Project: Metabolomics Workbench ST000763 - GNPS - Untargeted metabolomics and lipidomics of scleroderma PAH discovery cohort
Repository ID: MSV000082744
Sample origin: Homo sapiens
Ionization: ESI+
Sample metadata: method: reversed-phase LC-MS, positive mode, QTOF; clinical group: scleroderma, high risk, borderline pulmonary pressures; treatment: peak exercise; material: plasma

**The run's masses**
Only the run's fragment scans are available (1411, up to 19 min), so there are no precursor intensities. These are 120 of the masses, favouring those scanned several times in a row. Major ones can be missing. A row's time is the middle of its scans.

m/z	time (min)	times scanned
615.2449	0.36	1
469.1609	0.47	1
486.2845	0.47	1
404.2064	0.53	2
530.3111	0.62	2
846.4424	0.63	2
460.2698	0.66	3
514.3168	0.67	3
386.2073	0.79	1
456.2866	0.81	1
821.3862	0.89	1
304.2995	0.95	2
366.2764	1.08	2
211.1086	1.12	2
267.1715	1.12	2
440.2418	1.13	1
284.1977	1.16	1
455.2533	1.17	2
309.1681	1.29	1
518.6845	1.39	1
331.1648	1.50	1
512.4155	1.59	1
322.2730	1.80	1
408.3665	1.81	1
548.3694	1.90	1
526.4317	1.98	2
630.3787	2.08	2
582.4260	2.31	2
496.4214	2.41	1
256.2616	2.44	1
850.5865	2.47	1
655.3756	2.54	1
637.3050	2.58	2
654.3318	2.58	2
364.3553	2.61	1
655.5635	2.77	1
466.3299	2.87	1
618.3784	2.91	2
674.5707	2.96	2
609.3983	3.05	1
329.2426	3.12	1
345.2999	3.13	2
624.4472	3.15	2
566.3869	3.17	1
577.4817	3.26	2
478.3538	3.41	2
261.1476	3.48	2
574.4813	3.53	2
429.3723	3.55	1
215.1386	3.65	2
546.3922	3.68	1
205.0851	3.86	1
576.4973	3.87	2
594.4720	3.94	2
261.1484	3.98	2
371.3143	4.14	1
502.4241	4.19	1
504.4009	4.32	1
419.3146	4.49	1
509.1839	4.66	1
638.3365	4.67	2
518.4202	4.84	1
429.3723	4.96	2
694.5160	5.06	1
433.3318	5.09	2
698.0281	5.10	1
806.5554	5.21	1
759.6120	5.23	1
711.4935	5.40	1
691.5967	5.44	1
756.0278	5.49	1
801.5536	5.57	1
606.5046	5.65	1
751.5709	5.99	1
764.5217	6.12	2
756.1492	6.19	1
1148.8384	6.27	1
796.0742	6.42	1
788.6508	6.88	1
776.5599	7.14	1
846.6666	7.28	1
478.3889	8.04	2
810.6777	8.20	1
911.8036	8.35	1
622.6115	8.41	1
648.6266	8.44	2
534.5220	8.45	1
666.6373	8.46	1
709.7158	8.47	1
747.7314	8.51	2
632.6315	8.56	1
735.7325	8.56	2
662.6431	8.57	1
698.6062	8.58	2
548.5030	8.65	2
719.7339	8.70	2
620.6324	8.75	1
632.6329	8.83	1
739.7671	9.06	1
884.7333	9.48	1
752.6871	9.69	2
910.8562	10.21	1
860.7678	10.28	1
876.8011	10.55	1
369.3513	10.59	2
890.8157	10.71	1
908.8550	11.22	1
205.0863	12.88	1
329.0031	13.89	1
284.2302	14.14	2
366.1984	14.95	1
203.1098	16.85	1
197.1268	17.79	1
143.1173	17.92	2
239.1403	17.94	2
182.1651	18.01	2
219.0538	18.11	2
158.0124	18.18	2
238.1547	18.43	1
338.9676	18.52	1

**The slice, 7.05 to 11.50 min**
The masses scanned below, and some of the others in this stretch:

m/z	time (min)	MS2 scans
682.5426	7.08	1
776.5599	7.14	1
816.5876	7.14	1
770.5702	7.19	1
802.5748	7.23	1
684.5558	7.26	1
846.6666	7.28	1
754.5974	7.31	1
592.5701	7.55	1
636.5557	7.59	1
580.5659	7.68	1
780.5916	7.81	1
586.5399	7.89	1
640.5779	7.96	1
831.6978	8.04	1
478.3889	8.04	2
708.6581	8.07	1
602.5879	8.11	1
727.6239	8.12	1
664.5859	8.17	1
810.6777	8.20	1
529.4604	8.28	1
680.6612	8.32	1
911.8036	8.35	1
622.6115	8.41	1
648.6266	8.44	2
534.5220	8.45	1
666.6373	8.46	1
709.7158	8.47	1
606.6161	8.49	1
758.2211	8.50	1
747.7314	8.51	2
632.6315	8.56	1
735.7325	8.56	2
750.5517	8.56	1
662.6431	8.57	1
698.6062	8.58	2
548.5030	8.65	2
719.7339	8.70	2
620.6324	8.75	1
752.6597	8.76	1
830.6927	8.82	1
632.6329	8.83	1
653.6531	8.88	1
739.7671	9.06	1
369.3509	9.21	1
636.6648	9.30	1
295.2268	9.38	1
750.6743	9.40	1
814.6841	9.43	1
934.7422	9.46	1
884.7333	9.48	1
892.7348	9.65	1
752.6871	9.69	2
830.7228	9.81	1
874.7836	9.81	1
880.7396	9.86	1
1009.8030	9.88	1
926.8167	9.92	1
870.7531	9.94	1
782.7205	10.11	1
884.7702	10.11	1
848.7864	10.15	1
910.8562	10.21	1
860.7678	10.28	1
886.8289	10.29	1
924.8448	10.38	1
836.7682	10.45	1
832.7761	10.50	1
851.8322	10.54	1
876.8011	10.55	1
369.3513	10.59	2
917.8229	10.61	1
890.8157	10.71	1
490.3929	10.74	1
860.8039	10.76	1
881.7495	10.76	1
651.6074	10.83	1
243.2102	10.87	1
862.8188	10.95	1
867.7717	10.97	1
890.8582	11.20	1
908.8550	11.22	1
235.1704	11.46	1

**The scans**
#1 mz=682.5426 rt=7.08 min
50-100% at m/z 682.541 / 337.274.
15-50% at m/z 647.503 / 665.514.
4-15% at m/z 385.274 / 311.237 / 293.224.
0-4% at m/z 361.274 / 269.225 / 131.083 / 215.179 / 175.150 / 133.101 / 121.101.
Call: diacylglycerol; DG 18:2_22:6; C43H68O5; [M+NH4]+. Double-bond positions are not determined.

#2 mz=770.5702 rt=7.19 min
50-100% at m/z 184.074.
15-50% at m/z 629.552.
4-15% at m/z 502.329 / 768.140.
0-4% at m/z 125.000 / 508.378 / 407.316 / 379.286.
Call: Composition C43H81NO8P+; not identified further. (p = 1.00)

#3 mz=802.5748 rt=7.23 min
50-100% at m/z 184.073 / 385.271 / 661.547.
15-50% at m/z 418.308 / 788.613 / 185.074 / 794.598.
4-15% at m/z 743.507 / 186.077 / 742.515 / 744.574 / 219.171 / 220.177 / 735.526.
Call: Composition C47H81NO7P+; not identified further. (p = 0.99)

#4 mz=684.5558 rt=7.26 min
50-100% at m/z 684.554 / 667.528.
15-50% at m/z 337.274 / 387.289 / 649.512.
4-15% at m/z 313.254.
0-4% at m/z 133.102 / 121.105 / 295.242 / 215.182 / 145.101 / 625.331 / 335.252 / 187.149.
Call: Composition C43H74NO5+; not identified further. (p = 1.00) Likely class: Glycerolipids.

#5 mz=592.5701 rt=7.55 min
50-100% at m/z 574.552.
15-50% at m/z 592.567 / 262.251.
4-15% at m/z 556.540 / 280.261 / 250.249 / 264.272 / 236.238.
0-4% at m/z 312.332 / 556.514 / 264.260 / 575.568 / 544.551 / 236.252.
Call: Tentatively the lipid Cer 38:2;O2 (C38H73NO3, [M+H]+). (p = 0.59)

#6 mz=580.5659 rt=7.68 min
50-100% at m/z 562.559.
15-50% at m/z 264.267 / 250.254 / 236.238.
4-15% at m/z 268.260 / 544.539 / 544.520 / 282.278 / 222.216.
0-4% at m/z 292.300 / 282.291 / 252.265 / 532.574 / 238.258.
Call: ceramide; Cer 37:1;O2; C37H73NO3; [M+H]+.

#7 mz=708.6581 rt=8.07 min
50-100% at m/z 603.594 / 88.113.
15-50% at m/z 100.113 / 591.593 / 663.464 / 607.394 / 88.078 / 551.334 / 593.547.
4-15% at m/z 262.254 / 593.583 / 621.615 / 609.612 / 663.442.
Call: Fragments with one fitting formula: 100.113 C6H14N+, 88.113 C5H14N+. Formula: undetermined. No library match.

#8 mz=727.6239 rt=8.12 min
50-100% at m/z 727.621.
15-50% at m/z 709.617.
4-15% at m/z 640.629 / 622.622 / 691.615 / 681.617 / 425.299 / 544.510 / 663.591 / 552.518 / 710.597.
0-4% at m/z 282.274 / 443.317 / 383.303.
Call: Neutral losses: H2O to 709.617, CH2O2 to 681.617. Formula: undetermined. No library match.

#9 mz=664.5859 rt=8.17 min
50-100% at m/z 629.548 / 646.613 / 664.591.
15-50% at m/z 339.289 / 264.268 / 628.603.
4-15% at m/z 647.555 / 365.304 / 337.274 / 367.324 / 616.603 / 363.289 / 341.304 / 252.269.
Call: Composition C41H78NO5+; not identified further. (p = 1.00)

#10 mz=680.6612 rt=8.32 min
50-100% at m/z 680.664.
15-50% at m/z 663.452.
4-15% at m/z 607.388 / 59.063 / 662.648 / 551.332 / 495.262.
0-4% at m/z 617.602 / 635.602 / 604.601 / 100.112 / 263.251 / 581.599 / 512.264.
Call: Neutral losses: H2O to 662.648. Fragments with one fitting formula: 100.112 C6H14N+. Formula: undetermined. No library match.

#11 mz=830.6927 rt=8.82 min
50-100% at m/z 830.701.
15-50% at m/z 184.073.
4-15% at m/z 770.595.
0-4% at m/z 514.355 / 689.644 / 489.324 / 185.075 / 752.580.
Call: Likely the lipid PC O-40:1 (C48H96NO7P, [M+H]+). (p = 0.79)

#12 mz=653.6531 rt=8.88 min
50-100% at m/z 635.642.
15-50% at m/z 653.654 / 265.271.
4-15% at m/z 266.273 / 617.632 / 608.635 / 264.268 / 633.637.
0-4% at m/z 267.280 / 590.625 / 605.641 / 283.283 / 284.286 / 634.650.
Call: Ion C41H85N2O3+; neutral C41H84N2O3, RDBE 1; structure open.

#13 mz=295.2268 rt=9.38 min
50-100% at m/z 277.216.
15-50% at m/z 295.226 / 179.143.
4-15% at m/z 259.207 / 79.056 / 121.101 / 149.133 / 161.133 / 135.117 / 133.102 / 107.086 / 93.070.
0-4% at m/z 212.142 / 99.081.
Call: Composition C18H31O3+; not identified further. (p = 1.00)

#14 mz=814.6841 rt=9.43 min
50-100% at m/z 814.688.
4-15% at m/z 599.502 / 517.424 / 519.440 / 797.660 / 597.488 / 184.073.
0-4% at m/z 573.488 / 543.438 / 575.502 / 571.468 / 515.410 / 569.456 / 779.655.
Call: Level 3: C51H88O6 | [M+NH4]+ | TG 48:5 or isomer.

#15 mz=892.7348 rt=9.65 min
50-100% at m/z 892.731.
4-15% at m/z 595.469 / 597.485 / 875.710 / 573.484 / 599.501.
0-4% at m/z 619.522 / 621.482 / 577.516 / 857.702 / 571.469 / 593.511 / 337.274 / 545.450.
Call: Level 4: C57H98NO6+.

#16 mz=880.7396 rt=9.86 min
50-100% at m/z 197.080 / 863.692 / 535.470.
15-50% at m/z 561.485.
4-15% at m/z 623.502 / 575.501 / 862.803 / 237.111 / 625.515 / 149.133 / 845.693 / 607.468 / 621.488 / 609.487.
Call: triacylglycerol; TG 53:7; C56H94O6; [M+NH4]+.

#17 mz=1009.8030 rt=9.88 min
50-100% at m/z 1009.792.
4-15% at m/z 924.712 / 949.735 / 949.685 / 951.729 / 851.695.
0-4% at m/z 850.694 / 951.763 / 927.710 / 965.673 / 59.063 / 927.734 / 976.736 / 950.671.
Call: Tentative composition C65H105N2O6+. This ion alone may not settle the call. (p = 0.56)

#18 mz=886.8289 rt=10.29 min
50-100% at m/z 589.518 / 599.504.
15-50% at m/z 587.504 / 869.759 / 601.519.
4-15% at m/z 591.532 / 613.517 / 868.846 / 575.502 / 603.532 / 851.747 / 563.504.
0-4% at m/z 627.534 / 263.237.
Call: Level 4: C57H104O5 | [M+NH4]+.

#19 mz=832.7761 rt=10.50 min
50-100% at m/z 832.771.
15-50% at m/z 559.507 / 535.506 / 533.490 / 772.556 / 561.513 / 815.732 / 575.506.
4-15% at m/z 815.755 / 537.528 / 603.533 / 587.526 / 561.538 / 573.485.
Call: Composition C53H102NO5+; not identified further. (p = 0.97)

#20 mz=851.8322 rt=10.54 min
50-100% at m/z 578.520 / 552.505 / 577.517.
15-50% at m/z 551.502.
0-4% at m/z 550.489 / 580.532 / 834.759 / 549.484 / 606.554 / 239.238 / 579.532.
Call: Tentative composition C54H108NO5+. What was isolated is the M+1 isotope of that ion.

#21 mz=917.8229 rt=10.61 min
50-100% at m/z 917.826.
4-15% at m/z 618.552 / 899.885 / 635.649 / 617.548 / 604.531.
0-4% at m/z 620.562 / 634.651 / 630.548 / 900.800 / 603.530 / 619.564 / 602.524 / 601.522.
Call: Neutral losses: NH3 to 900.800. Tentative composition C57H109N2O6+. This ion alone may not settle the call. (p = 0.76)

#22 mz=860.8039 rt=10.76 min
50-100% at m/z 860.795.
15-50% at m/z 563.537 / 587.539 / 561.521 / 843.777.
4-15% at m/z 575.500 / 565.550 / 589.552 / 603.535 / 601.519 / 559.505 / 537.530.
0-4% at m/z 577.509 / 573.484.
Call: Tentative: TG O-52:3 (C55H102O5, [M+NH4]+).

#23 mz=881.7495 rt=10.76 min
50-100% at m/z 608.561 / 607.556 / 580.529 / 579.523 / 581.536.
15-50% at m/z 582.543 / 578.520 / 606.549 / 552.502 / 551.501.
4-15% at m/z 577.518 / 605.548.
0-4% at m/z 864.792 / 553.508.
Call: Tentative composition C55H102NaO6+. This ion alone may not settle the call. Some main peaks are unassigned, so the spectrum may be mixed.

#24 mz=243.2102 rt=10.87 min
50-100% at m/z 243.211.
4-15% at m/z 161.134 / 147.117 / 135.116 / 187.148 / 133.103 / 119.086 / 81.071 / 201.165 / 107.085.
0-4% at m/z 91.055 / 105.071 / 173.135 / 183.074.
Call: Composition C18H27+; not identified further. (p = 1.00)

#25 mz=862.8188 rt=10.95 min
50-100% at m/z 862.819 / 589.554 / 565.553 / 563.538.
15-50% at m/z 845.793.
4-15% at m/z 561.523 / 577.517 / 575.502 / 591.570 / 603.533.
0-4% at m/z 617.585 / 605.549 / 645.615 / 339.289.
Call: C55H104O5, [M+NH4]+: TG O-52:2 or an isomer (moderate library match).

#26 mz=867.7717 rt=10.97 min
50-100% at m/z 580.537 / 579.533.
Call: Comes out with scan 25, and together they fit one molecule, C55H104O5, as [M+NH4]+ there and [M+Na]+ here. The ion is then C55H104NaO5+.

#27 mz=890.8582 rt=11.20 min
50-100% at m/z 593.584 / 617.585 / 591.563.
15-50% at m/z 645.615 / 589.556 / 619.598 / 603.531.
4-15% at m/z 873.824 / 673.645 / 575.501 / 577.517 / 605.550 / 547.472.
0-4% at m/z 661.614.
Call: Composition C57H112NO5+; not identified further. (p = 0.99)

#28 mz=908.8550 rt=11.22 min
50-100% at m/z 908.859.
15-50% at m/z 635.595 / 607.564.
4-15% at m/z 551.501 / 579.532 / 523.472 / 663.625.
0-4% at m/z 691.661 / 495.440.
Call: Tentative composition C57H114NO6+.

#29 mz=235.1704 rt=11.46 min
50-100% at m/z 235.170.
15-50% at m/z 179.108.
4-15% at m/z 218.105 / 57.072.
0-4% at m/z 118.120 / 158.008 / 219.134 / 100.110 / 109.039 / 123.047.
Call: Neutral losses: C4H8 to 179.108. Tentatively 3,5-Ditert-butyl-4-hydroxybenzaldehyde, CC(C)(C)c1cc(C=O)cc(C(C)(C)C)c1O or a related isomer (C15H22O2, [M+H]+).

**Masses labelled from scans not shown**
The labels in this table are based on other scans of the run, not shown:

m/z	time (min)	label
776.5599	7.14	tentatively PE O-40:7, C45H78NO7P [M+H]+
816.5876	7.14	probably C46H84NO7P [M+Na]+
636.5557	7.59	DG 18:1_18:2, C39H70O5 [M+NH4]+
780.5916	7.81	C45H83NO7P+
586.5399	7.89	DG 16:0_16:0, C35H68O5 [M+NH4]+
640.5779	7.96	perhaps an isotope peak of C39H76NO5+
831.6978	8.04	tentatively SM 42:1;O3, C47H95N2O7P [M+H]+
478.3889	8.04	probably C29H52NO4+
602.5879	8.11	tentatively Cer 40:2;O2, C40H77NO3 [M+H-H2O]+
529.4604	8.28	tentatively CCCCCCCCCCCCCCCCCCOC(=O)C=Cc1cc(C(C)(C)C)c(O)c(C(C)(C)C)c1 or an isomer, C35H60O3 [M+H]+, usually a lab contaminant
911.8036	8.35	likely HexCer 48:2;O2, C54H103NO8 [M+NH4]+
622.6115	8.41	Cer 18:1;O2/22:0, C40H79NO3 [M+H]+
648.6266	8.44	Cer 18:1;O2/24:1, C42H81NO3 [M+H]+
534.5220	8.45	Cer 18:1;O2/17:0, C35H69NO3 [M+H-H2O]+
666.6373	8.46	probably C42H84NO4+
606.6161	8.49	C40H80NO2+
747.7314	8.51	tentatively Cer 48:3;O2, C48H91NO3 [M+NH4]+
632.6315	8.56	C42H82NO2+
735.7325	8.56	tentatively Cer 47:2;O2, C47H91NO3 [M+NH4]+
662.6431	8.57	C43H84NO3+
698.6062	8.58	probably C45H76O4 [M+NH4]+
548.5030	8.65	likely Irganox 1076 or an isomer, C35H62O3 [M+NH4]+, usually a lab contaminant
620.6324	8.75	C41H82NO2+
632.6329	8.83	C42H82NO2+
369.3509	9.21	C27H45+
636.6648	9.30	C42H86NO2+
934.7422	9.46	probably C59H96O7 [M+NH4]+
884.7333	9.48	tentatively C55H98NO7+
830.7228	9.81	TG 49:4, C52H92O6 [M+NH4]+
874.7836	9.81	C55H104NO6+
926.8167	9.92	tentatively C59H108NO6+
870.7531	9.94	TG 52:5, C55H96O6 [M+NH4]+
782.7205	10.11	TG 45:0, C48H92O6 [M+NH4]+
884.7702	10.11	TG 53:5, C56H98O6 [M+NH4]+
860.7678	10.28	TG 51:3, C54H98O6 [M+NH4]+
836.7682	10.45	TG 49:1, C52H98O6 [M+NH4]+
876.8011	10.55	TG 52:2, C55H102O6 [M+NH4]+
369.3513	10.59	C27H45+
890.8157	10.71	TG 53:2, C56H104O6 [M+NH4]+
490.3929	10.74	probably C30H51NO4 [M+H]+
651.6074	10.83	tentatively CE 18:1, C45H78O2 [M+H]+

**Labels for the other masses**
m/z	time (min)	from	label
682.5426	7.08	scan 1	DG 18:2_22:6, C43H68O5 [M+NH4]+
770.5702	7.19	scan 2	C43H81NO8P+
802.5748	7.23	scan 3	C47H81NO7P+
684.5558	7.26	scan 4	C43H74NO5+
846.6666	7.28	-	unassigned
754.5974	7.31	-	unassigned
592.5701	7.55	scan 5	tentatively Cer 38:2;O2, C38H73NO3 [M+H]+
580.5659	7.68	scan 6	Cer 37:1;O2, C37H73NO3 [M+H]+
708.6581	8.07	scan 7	unassigned
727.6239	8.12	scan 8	unassigned
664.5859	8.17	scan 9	C41H78NO5+
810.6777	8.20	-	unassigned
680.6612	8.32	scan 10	unassigned
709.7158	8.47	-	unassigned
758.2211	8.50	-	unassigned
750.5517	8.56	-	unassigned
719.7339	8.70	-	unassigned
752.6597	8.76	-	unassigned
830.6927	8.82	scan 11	likely PC O-40:1, C48H96NO7P [M+H]+
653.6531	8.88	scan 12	C41H85N2O3+
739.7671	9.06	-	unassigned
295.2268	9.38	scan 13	C18H31O3+
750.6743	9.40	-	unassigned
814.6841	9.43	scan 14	tentatively TG 48:5 or an isomer, C51H88O6 [M+NH4]+
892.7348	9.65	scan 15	C57H98NO6+
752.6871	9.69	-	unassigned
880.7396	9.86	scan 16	TG 53:7, C56H94O6 [M+NH4]+
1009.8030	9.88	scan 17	tentatively C65H105N2O6+
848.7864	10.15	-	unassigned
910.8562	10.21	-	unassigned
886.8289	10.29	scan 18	probably C57H104O5 [M+NH4]+
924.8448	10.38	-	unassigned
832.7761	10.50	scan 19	C53H102NO5+
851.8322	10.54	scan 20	perhaps an isotope peak of C54H108NO5+
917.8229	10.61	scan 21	tentatively C57H109N2O6+
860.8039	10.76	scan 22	tentatively TG O-52:3 or an isomer, C55H102O5 [M+NH4]+
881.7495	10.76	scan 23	tentatively C55H102NaO6+ (the spectrum may be mixed)
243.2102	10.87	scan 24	C18H27+
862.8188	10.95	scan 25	tentatively TG O-52:2 or an isomer, C55H104O5 [M+NH4]+
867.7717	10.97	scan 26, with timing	probably [M+Na]+ of the molecule that gives 862.8188 (tentatively TG O-52:2 or an isomer)
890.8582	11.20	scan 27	C57H112NO5+
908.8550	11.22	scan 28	tentatively C57H114NO6+
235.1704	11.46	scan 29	tentatively 3,5-Ditert-butyl-4-hydroxybenzaldehyde or an isomer, C15H22O2 [M+H]+, usually a lab contaminant

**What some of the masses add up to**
- At 10.95 min, 2 masses probably come from one molecule, tentatively TG O-52:2 or an isomer (C55H104O5): 862.8188 [M+NH4]+ and 867.7717 [M+Na]+.